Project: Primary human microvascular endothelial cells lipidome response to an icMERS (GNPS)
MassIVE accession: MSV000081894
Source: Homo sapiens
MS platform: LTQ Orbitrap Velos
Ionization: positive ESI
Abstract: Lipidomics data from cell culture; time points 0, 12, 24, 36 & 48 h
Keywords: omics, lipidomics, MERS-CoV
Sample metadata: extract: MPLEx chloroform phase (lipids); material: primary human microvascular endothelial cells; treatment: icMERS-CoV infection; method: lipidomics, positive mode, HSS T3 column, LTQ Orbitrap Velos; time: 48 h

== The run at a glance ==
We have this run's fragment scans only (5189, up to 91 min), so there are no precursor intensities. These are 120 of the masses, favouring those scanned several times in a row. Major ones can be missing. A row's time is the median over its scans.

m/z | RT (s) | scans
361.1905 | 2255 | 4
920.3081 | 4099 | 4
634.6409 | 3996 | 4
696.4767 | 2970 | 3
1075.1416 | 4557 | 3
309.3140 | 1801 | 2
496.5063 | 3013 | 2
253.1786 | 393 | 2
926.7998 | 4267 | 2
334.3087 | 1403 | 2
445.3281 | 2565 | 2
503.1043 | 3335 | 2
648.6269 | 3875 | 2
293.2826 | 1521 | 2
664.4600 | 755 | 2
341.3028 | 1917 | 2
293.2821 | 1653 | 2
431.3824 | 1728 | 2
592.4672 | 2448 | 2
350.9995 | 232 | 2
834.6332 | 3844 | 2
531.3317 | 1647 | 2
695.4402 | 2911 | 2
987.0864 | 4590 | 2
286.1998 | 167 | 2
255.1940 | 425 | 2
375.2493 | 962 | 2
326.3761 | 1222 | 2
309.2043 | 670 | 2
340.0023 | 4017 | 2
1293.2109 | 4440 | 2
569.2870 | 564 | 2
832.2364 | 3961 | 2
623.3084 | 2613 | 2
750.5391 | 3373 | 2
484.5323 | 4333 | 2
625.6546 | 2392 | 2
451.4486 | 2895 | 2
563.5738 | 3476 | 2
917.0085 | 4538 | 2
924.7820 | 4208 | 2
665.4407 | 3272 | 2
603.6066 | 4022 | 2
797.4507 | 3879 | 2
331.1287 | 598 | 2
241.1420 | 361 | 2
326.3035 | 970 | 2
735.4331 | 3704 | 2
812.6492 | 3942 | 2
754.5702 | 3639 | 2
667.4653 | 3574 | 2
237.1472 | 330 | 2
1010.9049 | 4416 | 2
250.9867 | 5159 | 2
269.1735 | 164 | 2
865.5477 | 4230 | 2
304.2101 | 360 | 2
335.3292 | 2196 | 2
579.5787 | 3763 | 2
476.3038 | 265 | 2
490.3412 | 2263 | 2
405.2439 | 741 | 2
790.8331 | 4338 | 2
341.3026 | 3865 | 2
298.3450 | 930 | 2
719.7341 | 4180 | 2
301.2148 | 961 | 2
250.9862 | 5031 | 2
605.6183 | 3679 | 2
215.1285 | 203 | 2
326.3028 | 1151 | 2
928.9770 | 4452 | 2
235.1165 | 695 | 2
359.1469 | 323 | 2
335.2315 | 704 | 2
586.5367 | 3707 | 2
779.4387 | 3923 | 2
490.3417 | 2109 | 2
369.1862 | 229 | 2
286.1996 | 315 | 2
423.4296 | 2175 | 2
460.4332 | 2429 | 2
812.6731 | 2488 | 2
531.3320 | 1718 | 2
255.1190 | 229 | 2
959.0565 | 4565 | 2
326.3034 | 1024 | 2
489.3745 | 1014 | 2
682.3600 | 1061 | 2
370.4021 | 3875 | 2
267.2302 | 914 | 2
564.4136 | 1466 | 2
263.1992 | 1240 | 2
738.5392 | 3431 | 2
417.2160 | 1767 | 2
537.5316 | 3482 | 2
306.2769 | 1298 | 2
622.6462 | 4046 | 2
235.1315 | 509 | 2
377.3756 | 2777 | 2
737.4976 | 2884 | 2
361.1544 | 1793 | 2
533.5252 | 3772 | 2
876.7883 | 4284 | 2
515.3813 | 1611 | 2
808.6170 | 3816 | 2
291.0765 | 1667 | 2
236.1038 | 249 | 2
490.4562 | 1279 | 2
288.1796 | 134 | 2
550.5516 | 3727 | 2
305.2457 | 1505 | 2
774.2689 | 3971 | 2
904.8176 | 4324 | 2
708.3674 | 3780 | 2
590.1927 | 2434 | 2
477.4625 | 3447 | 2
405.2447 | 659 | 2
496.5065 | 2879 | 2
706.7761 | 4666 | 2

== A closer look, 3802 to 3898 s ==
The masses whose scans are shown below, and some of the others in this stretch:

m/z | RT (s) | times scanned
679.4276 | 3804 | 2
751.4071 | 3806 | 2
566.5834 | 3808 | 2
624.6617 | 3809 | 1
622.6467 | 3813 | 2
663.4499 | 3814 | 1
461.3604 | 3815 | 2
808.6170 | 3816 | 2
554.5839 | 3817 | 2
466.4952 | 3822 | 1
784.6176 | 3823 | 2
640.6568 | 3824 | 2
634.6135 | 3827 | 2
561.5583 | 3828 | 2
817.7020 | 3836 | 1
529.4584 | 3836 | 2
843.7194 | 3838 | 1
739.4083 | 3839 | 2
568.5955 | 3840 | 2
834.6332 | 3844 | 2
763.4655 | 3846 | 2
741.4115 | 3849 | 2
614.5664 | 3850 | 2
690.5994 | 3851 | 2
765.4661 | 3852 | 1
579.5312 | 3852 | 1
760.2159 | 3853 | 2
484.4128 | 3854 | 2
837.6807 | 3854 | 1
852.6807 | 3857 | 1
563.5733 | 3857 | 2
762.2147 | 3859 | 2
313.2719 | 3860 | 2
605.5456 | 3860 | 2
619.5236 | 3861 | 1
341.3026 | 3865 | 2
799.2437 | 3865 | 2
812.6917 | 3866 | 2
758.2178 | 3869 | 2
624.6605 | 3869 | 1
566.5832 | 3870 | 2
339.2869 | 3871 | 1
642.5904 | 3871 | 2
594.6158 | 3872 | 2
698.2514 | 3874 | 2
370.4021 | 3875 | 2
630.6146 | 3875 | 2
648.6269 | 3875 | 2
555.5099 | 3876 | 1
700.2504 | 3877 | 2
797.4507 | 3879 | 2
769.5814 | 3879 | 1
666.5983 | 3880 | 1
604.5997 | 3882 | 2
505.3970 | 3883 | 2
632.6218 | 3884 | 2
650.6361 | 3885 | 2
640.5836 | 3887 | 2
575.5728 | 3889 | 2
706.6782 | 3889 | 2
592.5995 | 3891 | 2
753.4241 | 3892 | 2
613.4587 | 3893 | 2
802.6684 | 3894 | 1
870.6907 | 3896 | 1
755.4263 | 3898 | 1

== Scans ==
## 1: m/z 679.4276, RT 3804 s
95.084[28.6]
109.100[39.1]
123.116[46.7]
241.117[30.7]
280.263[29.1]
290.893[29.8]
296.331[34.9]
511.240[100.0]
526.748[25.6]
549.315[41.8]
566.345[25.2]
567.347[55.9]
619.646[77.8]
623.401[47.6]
Small ions: 123.116 C9H15+, 109.100 C8H13+. No formula scored well. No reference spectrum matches.

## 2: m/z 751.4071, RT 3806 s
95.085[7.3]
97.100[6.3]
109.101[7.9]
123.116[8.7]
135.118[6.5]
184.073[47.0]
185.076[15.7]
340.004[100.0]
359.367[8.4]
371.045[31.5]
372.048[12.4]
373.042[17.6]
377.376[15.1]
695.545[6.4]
Small ions: 123.116 C9H15+, 109.101 C8H13+, 97.100 C7H13+, 95.085 C7H11+. No formula scored well. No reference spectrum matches.

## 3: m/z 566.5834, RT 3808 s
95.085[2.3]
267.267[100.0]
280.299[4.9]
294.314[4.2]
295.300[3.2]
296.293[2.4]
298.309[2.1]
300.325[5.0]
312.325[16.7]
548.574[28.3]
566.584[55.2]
Likely formula C37H75NO2 ([M+H]+, ion C37H76NO2+).
Fragment ions:
  267.267 C18H35O+
  280.299 C19H38N+
  294.314 C20H40N+
  300.325 C19H42NO+
  312.325 C20H42NO+
  548.574 C37H74NO+ loss of H2O
  566.584 precursor

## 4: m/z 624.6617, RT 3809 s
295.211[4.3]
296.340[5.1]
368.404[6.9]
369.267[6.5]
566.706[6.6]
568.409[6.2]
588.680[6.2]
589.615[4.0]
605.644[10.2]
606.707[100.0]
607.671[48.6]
Ion formula C41H86NO2+; adduct and structure open. This scan alone may not settle the call.

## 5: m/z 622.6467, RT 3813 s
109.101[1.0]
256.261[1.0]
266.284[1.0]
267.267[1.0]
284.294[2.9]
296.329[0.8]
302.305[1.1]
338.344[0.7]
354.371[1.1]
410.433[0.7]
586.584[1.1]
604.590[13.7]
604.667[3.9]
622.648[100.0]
Best ion formula, uncertain: C41H84NO2+.

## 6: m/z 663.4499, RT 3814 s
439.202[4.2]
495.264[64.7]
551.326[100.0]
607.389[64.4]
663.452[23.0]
Likely Tris(2,4-di-tert-butylphenyl)phosphate, CC(C)(C)c1ccc(OP(=O)(Oc2ccc(C(C)(C)C)cc2C(C)(C)C)Oc2ccc(C(C)(C)C)cc2C(C)(C)C)c(C(C)(C)C)c1 or a close isomer (C42H63O4P, [M+H]+). Class: Organic phosphoric acids and derivatives.
Fragment ions:
  439.202 C26H32O4P+
  495.264 C30H40O4P+
  551.326 C34H48O4P+
  607.389 C38H56O4P+ loss of C4H8
  663.452 precursor
Structure candidates for C42H63O4P [M+H]+, most likely first:
  Tris(2,4-di-tert-butylphenyl)phosphate, CC(C)(C)c1ccc(OP(=O)(Oc2ccc(C(C)(C)C)cc2C(C)(C)C)Oc2ccc(C(C)(C)C)cc2C(C)(C)C)c(C(C)(C)C)c1 (0.40)
  tris(3,5-ditert-butylphenyl) phosphate, CC(C)(C)c1cc(OP(=O)(Oc2cc(C(C)(C)C)cc(C(C)(C)C)c2)Oc2cc(C(C)(C)C)cc(C(C)(C)C)c2)cc(C(C)(C)C)c1 (0.04)
  none of these (0.56)

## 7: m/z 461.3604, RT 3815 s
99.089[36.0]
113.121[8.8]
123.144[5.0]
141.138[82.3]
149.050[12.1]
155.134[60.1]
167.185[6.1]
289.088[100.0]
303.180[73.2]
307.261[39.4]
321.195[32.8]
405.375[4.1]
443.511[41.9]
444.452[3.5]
Ion formula C29H49O4+; adduct and structure open. This scan alone may not settle the call. Much of the strong signal is not assigned to this ion.

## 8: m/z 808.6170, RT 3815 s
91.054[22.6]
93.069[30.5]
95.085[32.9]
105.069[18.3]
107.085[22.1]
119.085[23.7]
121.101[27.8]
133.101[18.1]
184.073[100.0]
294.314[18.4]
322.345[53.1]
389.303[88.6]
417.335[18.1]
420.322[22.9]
Ion formula C47H87NO7P+; adduct and structure open. Class: Glycerophospholipids.
Fragment ions:
  91.054 C7H7+
  93.069 C7H9+
  95.085 C7H11+
  105.069 C8H9+
  107.085 C8H11+
  119.085 C9H11+
  121.101 C9H13+
  133.101 C10H13+
  184.073 C5H15NO4P+
  294.314 C20H40N+
  322.345 C22H44N+
  389.303 C25H41O3+
  417.335 C27H45O3+
  420.322 C22H47NO4P+

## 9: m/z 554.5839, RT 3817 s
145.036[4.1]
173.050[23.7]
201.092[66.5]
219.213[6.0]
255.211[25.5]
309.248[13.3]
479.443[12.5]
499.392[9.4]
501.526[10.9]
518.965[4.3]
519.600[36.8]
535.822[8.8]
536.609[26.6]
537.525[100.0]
Best ion formula, uncertain: C36H76NO2+. This scan alone may not settle the call.

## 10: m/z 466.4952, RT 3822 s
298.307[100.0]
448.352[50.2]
Best ion formula, uncertain: C31H64NO+. This scan alone may not settle the call.

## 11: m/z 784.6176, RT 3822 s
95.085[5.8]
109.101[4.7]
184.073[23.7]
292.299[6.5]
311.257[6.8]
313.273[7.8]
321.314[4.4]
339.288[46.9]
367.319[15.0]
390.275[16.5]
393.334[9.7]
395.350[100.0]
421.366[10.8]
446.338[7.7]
Lipid PE O-40:3 (C45H86NO7P, [M+H]+); chains and positions are not fixed.
Fragment ions:
  95.085 C7H11+
  109.101 C8H13+
  184.073 C5H15NO4P+
  292.299 C20H38N+
  311.257 C19H35O3+
  313.273 C19H37O3+
  321.314 C22H41O+
  339.288 C21H39O3+
  367.319 C23H43O3+
  390.275 C20H41NO4P+
  393.334 C25H45O3+
  395.350 C25H47O3+
  421.366 C27H49O3+
  446.338 C24H49NO4P+

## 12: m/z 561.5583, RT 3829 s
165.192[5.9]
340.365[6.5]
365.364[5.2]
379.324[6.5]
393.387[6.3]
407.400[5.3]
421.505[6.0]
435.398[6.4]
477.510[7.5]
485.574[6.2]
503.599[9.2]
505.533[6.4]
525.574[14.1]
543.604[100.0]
Best ion formula, uncertain: C38H73O2+. This scan alone may not settle the call.

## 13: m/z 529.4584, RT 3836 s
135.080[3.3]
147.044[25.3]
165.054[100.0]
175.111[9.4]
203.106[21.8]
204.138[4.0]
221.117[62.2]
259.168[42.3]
[M+H]+ of C35H60O3; a weak lead is CCCCCCCCCCCCCCCCCCOC(=O)C=Cc1cc(C(C)(C)C)c(O)c(C(C)(C)C)c1 or something close to it. Class: Fatty Acyls.
Fragment ions:
  147.044 C9H7O2+
  165.054 C9H9O3+
  175.111 C12H15O+
  203.106 C13H15O2+
  221.117 C13H17O3+
  259.168 C17H23O2+

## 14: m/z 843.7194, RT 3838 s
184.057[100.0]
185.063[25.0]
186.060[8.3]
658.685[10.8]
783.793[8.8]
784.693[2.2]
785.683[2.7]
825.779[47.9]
Best ion formula, uncertain: C49H98N2O6P+. What was isolated is the M+2 isotope of that ion.

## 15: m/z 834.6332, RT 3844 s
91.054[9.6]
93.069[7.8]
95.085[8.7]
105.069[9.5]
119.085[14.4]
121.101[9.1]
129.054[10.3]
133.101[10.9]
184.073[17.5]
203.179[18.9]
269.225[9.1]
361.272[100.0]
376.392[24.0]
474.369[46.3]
Ion formula C49H89NO7P+; adduct and structure open. Class: Glycerophospholipids.
Fragment ions:
  91.054 C7H7+
  93.069 C7H9+
  95.085 C7H11+
  105.069 C8H9+
  119.085 C9H11+
  121.101 C9H13+
  129.054 C6H9O3+
  133.101 C10H13+
  184.073 C5H15NO4P+
  203.179 C15H23+
  269.225 C20H29+
  361.272 C23H37O3+
  376.392 C26H50N+
  474.369 C26H53NO4P+

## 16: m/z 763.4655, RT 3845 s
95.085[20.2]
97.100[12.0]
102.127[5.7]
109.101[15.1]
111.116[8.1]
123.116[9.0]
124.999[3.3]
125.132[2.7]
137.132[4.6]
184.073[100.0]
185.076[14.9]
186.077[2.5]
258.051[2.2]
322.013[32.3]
Small ions: 123.116 C9H15+, 111.116 C8H15+, 109.101 C8H13+, 102.127 C6H16N+, 97.100 C7H13+, 95.085 C7H11+. No formula scored well. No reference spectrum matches.

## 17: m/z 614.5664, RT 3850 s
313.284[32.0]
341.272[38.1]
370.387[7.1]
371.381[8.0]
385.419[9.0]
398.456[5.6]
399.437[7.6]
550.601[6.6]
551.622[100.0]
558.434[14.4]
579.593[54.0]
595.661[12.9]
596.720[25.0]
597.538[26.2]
Best ion formula, uncertain: C37H76NO5+. This scan alone may not settle the call. Much of the strong signal is not assigned to this ion.

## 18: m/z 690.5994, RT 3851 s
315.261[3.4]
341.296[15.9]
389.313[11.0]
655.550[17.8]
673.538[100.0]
Best ion formula, uncertain: C43H80NO5+. Much of the strong signal is not assigned to this ion.

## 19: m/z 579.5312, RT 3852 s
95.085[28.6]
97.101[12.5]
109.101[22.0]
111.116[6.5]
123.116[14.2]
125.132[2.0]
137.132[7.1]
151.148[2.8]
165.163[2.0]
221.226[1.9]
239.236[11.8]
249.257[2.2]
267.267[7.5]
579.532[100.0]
Ion formula C37H71O4+; adduct and structure open. Class: Glycerolipids.
Fragment ions:
  95.085 C7H11+
  97.101 C7H13+
  109.101 C8H13+
  111.116 C8H15+
  123.116 C9H15+
  125.132 C9H17+
  137.132 C10H17+
  151.148 C11H19+
  165.163 C12H21+
  221.226 C16H29+
  239.236 C16H31O+
  249.257 C18H33+
  267.267 C18H35O+
  579.532 precursor

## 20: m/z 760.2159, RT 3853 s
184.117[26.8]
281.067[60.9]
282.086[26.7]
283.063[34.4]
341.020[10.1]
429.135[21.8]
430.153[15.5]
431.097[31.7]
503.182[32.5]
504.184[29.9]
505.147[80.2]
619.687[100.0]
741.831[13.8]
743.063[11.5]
Likely siloxane background ion. This scan alone may not settle the call.

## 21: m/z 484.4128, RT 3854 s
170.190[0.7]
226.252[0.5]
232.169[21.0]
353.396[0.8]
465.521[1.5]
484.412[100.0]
Ranked ion formulas (unconfirmed): C32H54NO2+ 0.83. If right, neutral C32H53NO2, [M+H]+. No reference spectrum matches.

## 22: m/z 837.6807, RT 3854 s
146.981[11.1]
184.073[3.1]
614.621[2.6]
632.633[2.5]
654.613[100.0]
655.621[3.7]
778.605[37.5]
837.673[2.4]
Likely formula C47H95N2O6P ([M+Na]+, ion C47H95N2NaO6P+). Class: Sphingolipids.
Fragment ions:
  146.981 C2H5NaO4P+
  778.605 C44H86NNaO6P+ loss of C3H9N
  837.673 precursor

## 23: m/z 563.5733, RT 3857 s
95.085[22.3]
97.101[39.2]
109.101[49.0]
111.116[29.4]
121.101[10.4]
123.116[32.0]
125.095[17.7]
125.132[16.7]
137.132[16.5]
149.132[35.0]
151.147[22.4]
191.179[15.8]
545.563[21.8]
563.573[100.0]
Likely formula C38H74O2 ([M+H]+, ion C38H75O2+).
Fragment ions:
  95.085 C7H11+
  97.101 C7H13+
  109.101 C8H13+
  111.116 C8H15+
  121.101 C9H13+
  123.116 C9H15+
  125.095 C8H13O+
  125.132 C9H17+
  137.132 C10H17+
  149.132 C11H17+
  151.147 C11H19+
  191.179 C14H23+
  545.563 C38H73O+ loss of H2O
  563.573 precursor

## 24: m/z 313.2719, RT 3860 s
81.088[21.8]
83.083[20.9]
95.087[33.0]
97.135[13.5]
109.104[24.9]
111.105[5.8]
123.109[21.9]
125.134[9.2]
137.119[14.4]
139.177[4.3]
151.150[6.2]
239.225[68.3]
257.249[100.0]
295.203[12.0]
Ion formula C19H37O3+; adduct and structure open. This scan alone may not settle the call.

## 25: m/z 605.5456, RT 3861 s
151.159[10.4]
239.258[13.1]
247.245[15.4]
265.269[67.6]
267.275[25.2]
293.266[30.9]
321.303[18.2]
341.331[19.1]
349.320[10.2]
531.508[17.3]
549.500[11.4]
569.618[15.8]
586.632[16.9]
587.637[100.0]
Ion formula C39H73O4+; adduct and structure open. This scan alone may not settle the call.

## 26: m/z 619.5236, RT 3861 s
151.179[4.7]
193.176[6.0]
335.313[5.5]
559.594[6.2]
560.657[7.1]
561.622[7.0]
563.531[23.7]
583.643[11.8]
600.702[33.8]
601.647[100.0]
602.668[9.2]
Likely inorganic or metal-containing ion.

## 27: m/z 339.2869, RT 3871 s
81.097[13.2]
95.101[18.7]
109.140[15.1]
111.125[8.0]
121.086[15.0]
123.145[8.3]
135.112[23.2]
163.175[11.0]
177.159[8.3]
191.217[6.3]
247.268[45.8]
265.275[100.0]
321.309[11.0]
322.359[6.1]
Small ions: 135.112 C5H15N2O2+, 121.086 C5H13O3+. No formula scored well. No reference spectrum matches.

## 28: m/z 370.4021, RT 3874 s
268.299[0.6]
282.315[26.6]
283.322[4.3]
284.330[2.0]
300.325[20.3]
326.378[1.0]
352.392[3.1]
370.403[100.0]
Ion formula C24H52NO+; adduct and structure open. Class: Organonitrogen compounds.
Fragment ions:
  282.315 C19H40N+ loss of C5H12O
  284.330 C19H42N+ loss of C5H10O
  300.325 C19H42NO+ loss of C5H10
  352.392 C24H50N+ loss of H2O
  370.403 precursor

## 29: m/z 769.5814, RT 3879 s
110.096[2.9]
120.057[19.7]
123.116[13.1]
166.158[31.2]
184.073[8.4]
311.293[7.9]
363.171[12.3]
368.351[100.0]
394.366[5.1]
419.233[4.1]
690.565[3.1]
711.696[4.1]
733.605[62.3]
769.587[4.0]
Neutral losses: HCl to 733.605. Small ions: 166.158 C11H20N+, 123.116 C9H15+. No formula scored well. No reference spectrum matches.

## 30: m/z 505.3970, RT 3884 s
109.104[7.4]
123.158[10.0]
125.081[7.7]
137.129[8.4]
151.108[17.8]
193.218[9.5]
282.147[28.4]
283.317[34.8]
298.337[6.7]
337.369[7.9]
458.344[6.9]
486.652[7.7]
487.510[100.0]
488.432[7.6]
Likely siloxane background ion. This scan alone may not settle the call.

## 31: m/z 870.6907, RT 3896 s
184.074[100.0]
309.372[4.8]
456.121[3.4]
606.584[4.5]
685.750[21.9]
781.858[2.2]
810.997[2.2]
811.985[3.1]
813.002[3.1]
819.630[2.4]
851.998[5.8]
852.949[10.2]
Level 3: PC 42:2 | C50H96NO8P | [M+H]+.

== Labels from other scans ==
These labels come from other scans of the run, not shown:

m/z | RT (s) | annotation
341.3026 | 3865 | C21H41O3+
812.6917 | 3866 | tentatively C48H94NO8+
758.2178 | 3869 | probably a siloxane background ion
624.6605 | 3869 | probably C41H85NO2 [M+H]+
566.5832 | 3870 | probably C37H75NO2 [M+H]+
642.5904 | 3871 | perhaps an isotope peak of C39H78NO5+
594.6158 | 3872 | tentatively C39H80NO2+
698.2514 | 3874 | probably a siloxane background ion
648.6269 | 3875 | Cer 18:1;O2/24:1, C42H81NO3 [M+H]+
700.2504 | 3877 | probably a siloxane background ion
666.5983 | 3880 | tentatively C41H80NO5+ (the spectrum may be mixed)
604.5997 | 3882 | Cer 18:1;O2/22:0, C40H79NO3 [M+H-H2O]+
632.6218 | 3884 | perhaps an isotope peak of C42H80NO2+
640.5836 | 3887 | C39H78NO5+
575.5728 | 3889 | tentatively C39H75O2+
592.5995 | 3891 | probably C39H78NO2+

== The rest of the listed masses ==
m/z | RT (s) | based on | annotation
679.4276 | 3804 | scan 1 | unassigned
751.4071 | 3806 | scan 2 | unassigned
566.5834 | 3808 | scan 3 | probably C37H75NO2 [M+H]+
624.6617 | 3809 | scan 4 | probably C41H86NO2+
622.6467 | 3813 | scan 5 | tentatively C41H84NO2+
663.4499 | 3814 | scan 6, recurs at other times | likely Tris(2,4-di-tert-butylphenyl)phosphate or an isomer, C42H63O4P [M+H]+, usually a lab contaminant (perhaps background, or a peak's tail)
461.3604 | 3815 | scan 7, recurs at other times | probably C29H49O4+ (the spectrum may be mixed) (perhaps background, or a peak's tail)
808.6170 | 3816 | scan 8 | C47H87NO7P+
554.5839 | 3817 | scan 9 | tentatively C36H76NO2+
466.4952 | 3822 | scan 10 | tentatively C31H64NO+
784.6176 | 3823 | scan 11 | PE O-40:3, C45H86NO7P [M+H]+
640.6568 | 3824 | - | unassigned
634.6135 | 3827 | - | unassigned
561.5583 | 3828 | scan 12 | tentatively C38H73O2+
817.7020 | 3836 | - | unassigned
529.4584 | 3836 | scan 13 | tentatively CCCCCCCCCCCCCCCCCCOC(=O)C=Cc1cc(C(C)(C)C)c(O)c(C(C)(C)C)c1 or an isomer, C35H60O3 [M+H]+, usually a lab contaminant
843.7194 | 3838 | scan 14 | perhaps an isotope peak of C49H98N2O6P+
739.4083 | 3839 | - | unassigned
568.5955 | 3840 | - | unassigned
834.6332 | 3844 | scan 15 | C49H89NO7P+
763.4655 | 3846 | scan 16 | unassigned
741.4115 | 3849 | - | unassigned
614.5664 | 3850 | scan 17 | tentatively C37H76NO5+ (the spectrum may be mixed)
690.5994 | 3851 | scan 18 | tentatively C43H80NO5+ (the spectrum may be mixed)
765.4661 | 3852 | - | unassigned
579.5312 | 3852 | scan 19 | C37H71O4+
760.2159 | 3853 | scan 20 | probably a siloxane background ion
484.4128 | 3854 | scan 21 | unassigned
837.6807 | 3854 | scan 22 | probably C47H95N2O6P [M+Na]+
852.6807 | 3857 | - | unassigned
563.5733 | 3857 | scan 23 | probably C38H74O2 [M+H]+
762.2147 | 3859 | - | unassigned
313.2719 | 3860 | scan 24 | probably C19H37O3+
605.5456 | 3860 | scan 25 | probably C39H73O4+
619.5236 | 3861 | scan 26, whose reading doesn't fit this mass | unassigned
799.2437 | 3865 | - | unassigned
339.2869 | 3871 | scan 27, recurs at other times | unassigned (perhaps background, or a peak's tail)
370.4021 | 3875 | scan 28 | C24H52NO+
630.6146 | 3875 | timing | probably [M+H-H2O]+ of the molecule that gives 648.6269 (Cer 18:1;O2/24:1)
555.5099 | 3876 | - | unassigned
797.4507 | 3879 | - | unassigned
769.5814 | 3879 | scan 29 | unassigned
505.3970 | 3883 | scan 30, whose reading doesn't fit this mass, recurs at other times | unassigned (perhaps background, or a peak's tail)
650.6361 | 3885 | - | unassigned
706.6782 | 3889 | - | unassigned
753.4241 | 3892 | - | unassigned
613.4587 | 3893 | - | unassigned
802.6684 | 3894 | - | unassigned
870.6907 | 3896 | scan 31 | PC 42:2, C50H96NO8P [M+H]+
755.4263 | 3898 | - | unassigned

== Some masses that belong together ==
- At 3875 s, 2 masses probably come from one molecule, Cer 18:1;O2/24:1 (C42H81NO3): 648.6269 [M+H]+ and 630.6146 [M+H-H2O]+.